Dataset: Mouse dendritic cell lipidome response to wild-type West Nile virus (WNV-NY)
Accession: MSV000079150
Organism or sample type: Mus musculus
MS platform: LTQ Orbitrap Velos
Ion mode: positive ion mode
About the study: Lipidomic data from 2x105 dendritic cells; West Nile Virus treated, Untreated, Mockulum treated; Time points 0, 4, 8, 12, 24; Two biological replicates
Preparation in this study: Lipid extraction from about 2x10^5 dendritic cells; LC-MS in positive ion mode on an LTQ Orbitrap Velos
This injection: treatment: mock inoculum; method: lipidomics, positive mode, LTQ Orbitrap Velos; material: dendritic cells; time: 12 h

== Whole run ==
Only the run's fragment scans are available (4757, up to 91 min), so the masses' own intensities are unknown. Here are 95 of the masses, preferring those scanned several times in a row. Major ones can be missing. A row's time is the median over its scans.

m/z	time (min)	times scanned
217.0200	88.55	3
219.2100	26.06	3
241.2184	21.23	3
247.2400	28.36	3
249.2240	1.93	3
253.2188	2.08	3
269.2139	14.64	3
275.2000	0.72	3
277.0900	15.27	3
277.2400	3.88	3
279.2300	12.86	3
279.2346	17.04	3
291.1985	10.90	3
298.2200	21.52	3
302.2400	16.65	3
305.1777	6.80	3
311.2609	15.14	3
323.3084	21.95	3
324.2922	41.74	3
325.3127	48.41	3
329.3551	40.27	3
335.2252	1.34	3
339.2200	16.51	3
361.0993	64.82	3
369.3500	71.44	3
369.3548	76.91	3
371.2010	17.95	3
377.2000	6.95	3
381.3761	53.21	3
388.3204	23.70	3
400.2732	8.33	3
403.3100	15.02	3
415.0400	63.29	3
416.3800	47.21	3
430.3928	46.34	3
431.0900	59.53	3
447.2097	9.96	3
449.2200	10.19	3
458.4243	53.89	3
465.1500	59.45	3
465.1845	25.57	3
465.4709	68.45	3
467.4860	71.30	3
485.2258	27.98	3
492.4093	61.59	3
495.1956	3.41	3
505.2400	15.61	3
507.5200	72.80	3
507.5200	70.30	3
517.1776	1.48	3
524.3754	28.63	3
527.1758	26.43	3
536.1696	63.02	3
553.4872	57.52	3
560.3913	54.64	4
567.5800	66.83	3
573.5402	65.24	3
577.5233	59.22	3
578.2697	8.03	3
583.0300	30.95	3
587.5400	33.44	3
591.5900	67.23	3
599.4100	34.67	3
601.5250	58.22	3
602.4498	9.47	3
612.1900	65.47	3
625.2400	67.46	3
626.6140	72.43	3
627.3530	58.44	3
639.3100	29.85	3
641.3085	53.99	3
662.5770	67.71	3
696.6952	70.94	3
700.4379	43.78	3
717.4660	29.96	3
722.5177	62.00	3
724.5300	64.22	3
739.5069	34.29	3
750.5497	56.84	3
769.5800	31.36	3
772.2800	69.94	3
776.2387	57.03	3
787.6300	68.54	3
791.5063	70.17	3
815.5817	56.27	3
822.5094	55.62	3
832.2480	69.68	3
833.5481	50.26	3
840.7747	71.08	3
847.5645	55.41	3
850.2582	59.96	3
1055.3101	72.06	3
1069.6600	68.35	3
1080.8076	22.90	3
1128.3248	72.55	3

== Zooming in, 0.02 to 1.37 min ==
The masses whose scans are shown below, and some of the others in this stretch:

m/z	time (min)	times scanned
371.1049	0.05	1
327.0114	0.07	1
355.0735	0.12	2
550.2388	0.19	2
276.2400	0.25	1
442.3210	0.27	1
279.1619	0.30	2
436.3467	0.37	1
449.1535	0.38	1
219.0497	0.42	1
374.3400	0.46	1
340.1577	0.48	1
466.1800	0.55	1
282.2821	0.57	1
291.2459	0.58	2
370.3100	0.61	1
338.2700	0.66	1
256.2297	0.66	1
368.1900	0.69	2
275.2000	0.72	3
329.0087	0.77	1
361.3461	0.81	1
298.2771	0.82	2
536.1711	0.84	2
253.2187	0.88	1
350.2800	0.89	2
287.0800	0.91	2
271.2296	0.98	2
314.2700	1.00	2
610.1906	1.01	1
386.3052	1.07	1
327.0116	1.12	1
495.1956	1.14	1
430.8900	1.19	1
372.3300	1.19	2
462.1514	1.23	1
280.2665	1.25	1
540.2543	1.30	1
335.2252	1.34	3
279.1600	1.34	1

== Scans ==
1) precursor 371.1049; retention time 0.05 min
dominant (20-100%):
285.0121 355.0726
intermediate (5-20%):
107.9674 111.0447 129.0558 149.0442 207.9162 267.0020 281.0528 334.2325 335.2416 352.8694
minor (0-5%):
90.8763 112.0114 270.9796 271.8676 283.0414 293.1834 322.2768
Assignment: Reads as siloxane background ion. (p = 0.95)

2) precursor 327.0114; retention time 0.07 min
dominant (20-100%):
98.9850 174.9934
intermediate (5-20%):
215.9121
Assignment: Best ion formula, uncertain: C9H19Cl3O4P+. (p = 0.88) Class: Organic phosphoric acids and derivatives.

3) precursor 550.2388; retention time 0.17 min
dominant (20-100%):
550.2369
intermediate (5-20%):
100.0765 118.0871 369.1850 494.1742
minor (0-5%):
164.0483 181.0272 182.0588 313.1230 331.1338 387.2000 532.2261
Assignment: Mass differences fit C4H8 to 494.1742. Fragments with one fitting formula: 118.0871 C5H12NO2+, 100.0765 C5H10NO+.

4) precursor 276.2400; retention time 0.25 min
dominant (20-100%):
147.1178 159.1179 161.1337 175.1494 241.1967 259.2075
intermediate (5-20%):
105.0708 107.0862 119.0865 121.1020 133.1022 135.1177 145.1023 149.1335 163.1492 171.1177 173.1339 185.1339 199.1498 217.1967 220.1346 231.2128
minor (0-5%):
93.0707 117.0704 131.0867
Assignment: No annotation.

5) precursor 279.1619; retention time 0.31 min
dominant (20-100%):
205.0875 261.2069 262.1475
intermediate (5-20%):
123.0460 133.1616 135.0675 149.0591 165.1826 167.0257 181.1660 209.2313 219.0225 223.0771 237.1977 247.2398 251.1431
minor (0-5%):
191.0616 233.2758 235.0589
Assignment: Composition C16H23O4+; not identified further. A better scan would help confirm this. Much of the strong signal is not assigned to this ion.

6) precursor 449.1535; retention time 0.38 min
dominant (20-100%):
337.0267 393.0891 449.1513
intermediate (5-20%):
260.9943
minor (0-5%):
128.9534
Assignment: Best ion formula, uncertain: C19H31O8P2+. A better scan would help confirm this. (p = 0.60).
Chance of each structure for C19H30O8P2 [M+H]+: CC(C)(C)c1ccc(OP2(=O)OCC3(COP(=O)(O)OC3)CO2)c(C(C)(C)C)c1, p=28% | none of these, p=72%
Peaks: 449.1513 precursor | 393.0891 C15H23O8P2+ (C4H8 lost) | 337.0267 C11H15O8P2+ (C8H16 lost) | 260.9943 C5H11O8P2+ (C14H20 lost)

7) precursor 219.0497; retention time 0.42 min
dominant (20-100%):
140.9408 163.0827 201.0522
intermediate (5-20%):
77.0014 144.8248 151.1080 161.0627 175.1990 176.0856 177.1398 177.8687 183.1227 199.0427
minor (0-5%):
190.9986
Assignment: Best ion formula, uncertain: C12H11O2S+. A better scan would help confirm this. Much of the strong signal is not assigned to this ion.

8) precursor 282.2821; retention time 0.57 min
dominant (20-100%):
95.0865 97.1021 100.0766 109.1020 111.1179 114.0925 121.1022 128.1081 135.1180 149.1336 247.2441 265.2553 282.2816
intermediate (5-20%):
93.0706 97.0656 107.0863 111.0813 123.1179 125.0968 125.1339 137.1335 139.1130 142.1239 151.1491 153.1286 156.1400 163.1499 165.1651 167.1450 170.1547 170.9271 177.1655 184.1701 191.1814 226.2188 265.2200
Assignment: A weak lead: FA 18:1 amide, C18H35NO, [M+H]+. (p = 0.53).
Peaks: 282.2816 precursor | 265.2553 C18H33O+ (NH3 lost) | 247.2441 C18H31+ (H2O + NH3 lost) | 226.2188 C14H28NO+ (C4H8 lost) | 184.1701 C11H22NO+ (C7H14 lost) | 170.1547 C10H20NO+ (C8H16 lost) | 167.1450 C11H19O+ (C7H17N lost) | 165.1651 C12H21+ (C6H15NO lost) | 156.1400 C9H18NO+ (C9H18 lost) | 153.1286 C10H17O+ (C8H19N lost) | 151.1491 C11H19+ (C7H17NO lost) | 149.1336 C11H17+ | 142.1239 C8H16NO+ (C10H20 lost) | 139.1130 C9H15O+ (C9H21N lost) | 137.1335 C10H17+ (C8H19NO lost) | 135.1180 C10H15+ | 128.1081 C7H14NO+ (C11H22 lost) | 125.1339 C9H17+ (C9H19NO lost) | 125.0968 C8H13O+ (C10H23N lost) | 123.1179 C9H15+ (C9H21NO lost) | 121.1022 C9H13+ | 114.0925 C6H12NO+ (C12H24 lost) | 111.1179 C8H15+ (C10H21NO lost) | 111.0813 C7H11O+ (C11H25N lost) | 109.1020 C8H13+ (C10H23NO lost) | 107.0863 C8H11+ | 100.0766 C5H10NO+ (C13H26 lost) | 97.1021 C7H13+ (C11H23NO lost) | 97.0656 C6H9O+ (C12H27N lost) | 95.0865 C7H11+ (C11H25NO lost) | 93.0706 C7H9+

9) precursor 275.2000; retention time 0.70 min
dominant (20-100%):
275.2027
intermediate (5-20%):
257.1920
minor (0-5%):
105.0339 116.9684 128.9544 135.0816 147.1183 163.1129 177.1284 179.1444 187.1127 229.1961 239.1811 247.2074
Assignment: Best ion formula, uncertain: C18H27O2+. (p = 0.80).
Chance of each structure for C18H26O2 [M+H]+: Nandrolone, CC12CCC3C4CCC(=O)C=C4CCC3C1CCC2O, p=10% | CC12CCC3C4=CC(=O)CCC4CCC3C1CCC2O, p=7% | none of these, p=83%
Peaks: 275.2027 precursor | 257.1920 C18H25O+ (H2O lost) | 247.2074 C17H27O+ (CO lost) | 239.1811 C18H23+ (2 H2O lost) | 229.1961 C17H25+ (CH2O2 lost) | 187.1127 C13H15O+ (C5H12O lost) | 179.1444 C12H19O+ (C6H8O lost) | 177.1284 C12H17O+ (C6H10O lost) | 163.1129 C11H15O+ (C7H12O lost) | 147.1183 C11H15+ (C7H12O2 lost) | 135.0816 C9H11O+ (C9H16O lost) | 105.0339 C7H5O+ (C11H22O lost)

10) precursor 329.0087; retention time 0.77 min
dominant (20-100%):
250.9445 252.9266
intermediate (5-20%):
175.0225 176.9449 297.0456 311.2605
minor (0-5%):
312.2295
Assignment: Reads as inorganic or metal-containing ion. (p = 0.80)

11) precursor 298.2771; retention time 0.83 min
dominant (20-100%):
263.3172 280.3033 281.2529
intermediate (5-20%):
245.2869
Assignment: Best ion formula, uncertain: C18H36NO2+.

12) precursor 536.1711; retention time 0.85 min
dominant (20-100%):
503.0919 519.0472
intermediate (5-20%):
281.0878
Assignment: Reads as siloxane background ion. A better scan would help confirm this. (p = 0.93)

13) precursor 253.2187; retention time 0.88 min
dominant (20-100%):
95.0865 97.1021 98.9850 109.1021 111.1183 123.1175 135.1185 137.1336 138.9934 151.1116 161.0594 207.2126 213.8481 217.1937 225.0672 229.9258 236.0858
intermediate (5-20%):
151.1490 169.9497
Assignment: Best ion formula, uncertain: C16H29O2+. (p = 0.56).
Peaks: 207.2126 C15H27+ (CH2O2 lost) | 151.1490 C11H19+ (C5H10O2 lost) | 137.1336 C10H17+ (C6H12O2 lost) | 135.1185 C10H15+ (C6H14O2 lost) | 123.1175 C9H15+ (C7H14O2 lost) | 111.1183 C8H15+ (C8H14O2 lost) | 109.1021 C8H13+ (C8H16O2 lost) | 97.1021 C7H13+ (C9H16O2 lost) | 95.0865 C7H11+ (C9H18O2 lost)

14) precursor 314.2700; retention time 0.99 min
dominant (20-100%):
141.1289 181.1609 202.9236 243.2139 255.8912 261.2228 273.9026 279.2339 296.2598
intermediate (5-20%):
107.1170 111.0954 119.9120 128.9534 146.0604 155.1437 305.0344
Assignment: Best ion formula, uncertain: C18H36NO3+. (p = 0.67).
Peaks: 296.2598 C18H34NO2+ (H2O lost) | 279.2339 C18H31O2+ (H2O + NH3 lost) | 261.2228 C18H29O+ (2 H2O + NH3 lost) | 181.1609 C12H21O+ (C6H15NO2 lost) | 155.1437 C10H19O+ (C8H17NO2 lost) | 141.1289 C9H17O+ (C9H19NO2 lost)

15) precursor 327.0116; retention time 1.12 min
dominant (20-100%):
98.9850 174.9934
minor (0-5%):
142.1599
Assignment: Best ion formula, uncertain: C9H19Cl3O4P+. (p = 0.80).
Chance of each structure for C9H18Cl3O4P [M+H]+: Tris(2-chloropropyl) phosphate, CC(Cl)COP(=O)(OCC(C)Cl)OCC(C)Cl, p=38% | Tris(1-chloro-2-propyl)phosphate, CC(CCl)OP(=O)(OC(C)CCl)OC(C)CCl, p=17% | bis(1-chloropropan-2-yl) 2-chloropropyl phosphate, CC(Cl)COP(=O)(OC(C)CCl)OC(C)CCl, p=6% | 1-chloropropan-2-yl bis(2-chloropropyl) phosphate, CC(Cl)COP(=O)(OCC(C)Cl)OC(C)CCl, p=4% | Tris(3-chloropropyl) phosphate, O=P(OCCCCl)(OCCCCl)OCCCCl, p=4% | none of these, p=31%

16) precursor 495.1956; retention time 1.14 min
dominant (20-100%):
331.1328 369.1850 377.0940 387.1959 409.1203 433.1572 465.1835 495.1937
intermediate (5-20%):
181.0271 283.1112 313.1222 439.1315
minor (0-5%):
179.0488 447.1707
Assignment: Tentative formulas, best first: C21H37O9P2+ 0.77. If right, neutral C21H36O9P2, [M+H]+. Under C21H37O9P2+: fragments: 465.1835 C20H35O8P2+, 439.1315 C17H29O9P2+, 433.1572 C19H31O7P2+, 409.1203 C16H27O8P2+, 387.1959 C19H32O6P+, 377.0940 C15H23O7P2+, 369.1850 C19H30O5P+, 331.1328 C15H24O6P+, 313.1222 C15H22O5P+, 283.1112 C14H20O4P+, 181.0271 C5H10O5P+, 179.0488 C6H12O4P+. Mass differences fit CH2O to 465.1835.

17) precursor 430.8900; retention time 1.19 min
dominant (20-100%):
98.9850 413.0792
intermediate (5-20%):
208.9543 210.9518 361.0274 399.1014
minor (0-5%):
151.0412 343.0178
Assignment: Reads as inorganic or metal-containing ion. (p = 0.80)

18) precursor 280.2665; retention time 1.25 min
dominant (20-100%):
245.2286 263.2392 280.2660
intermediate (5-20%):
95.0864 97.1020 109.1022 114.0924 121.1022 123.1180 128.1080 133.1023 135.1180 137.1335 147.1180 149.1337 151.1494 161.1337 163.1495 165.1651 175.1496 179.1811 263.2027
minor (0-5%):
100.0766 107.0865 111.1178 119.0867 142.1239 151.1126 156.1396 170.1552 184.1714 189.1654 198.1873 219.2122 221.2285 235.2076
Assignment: Ion C18H34NO+, likely [M+H]+ of C18H33NO; structure open. (p = 0.85).
Peaks: 280.2660 precursor | 263.2392 C18H31O+ (NH3 lost) | 245.2286 C18H29+ (H2O + NH3 lost) | 235.2076 C16H27O+ (C2H7N lost) | 221.2285 C16H29+ (C2H5NO lost) | 219.2122 C16H27+ (C2H7NO lost) | 198.1873 C12H24NO+ (C6H10 lost) | 184.1714 C11H22NO+ (C7H12 lost) | 179.1811 C13H23+ (C5H11NO lost) | 170.1552 C10H20NO+ (C8H14 lost) | 165.1651 C12H21+ (C6H13NO lost) | 163.1495 C12H19+ (C6H15NO lost) | 156.1396 C9H18NO+ (C9H16 lost) | 151.1494 C11H19+ (C7H15NO lost) | 151.1126 C10H15O+ (C8H19N lost) | 149.1337 C11H17+ (C7H17NO lost) | 147.1180 C11H15+ | 142.1239 C8H16NO+ (C10H18 lost) | 137.1335 C10H17+ (C8H17NO lost) | 135.1180 C10H15+ (C8H19NO lost) | 133.1023 C10H13+ | 128.1080 C7H14NO+ (C11H20 lost) | 123.1180 C9H15+ (C9H19NO lost) | 121.1022 C9H13+ (C9H21NO lost) | 119.0867 C9H11+ | 114.0924 C6H12NO+ (C12H22 lost) | 111.1178 C8H15+ (C10H19NO lost) | 109.1022 C8H13+ (C10H21NO lost) | 107.0865 C8H11+ (C10H23NO lost) | 100.0766 C5H10NO+ (C13H24 lost) | 97.1020 C7H13+ (C11H21NO lost) | 95.0864 C7H11+ (C11H23NO lost)

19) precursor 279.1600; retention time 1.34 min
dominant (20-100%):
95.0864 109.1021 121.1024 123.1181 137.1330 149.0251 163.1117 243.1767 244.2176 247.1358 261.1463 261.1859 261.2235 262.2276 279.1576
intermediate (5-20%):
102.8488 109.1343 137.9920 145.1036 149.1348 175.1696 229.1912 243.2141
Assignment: Ion C16H23O4+, likely [M+H]+ of C16H22O4; structure open.

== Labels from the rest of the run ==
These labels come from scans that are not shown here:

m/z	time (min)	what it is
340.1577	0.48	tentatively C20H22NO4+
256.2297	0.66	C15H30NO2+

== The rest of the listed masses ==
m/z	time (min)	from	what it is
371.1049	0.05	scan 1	probably a siloxane background ion
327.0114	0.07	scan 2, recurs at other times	tentatively C9H19Cl3O4P+ (perhaps background, or a peak's tail)
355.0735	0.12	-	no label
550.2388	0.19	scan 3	no label
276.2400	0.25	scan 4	no label
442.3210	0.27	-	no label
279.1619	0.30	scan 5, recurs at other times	probably C16H23O4+ (the spectrum may be mixed) (perhaps background, or a peak's tail)
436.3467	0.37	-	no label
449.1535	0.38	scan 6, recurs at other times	tentatively C19H31O8P2+ (perhaps background, or a peak's tail)
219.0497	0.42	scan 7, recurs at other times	tentatively C12H11O2S+ (the spectrum may be mixed) (perhaps background, or a peak's tail)
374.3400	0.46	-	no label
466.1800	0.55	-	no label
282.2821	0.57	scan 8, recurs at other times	tentatively FA 18:1 amide, C18H35NO [M+H]+, usually a lab contaminant (perhaps background, or a peak's tail)
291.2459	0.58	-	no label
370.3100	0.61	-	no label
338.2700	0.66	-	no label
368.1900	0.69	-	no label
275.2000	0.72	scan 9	tentatively C18H27O2+
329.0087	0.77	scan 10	probably an inorganic or metal-containing ion
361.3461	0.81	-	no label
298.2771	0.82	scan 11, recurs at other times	tentatively C18H36NO2+ (perhaps background, or a peak's tail)
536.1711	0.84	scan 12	probably a siloxane background ion
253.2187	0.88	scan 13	tentatively C16H29O2+
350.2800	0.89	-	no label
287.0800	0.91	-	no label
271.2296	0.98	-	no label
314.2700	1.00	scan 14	tentatively C18H36NO3+
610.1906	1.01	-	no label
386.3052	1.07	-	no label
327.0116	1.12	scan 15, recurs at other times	tentatively C9H19Cl3O4P+ (perhaps background, or a peak's tail)
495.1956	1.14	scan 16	no label
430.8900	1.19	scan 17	probably an inorganic or metal-containing ion
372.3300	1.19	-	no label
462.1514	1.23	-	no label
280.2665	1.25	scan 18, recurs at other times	probably C18H33NO [M+H]+ (perhaps background, or a peak's tail)
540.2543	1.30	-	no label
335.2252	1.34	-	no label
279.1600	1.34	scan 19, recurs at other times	probably C16H22O4 [M+H]+ (perhaps background, or a peak's tail)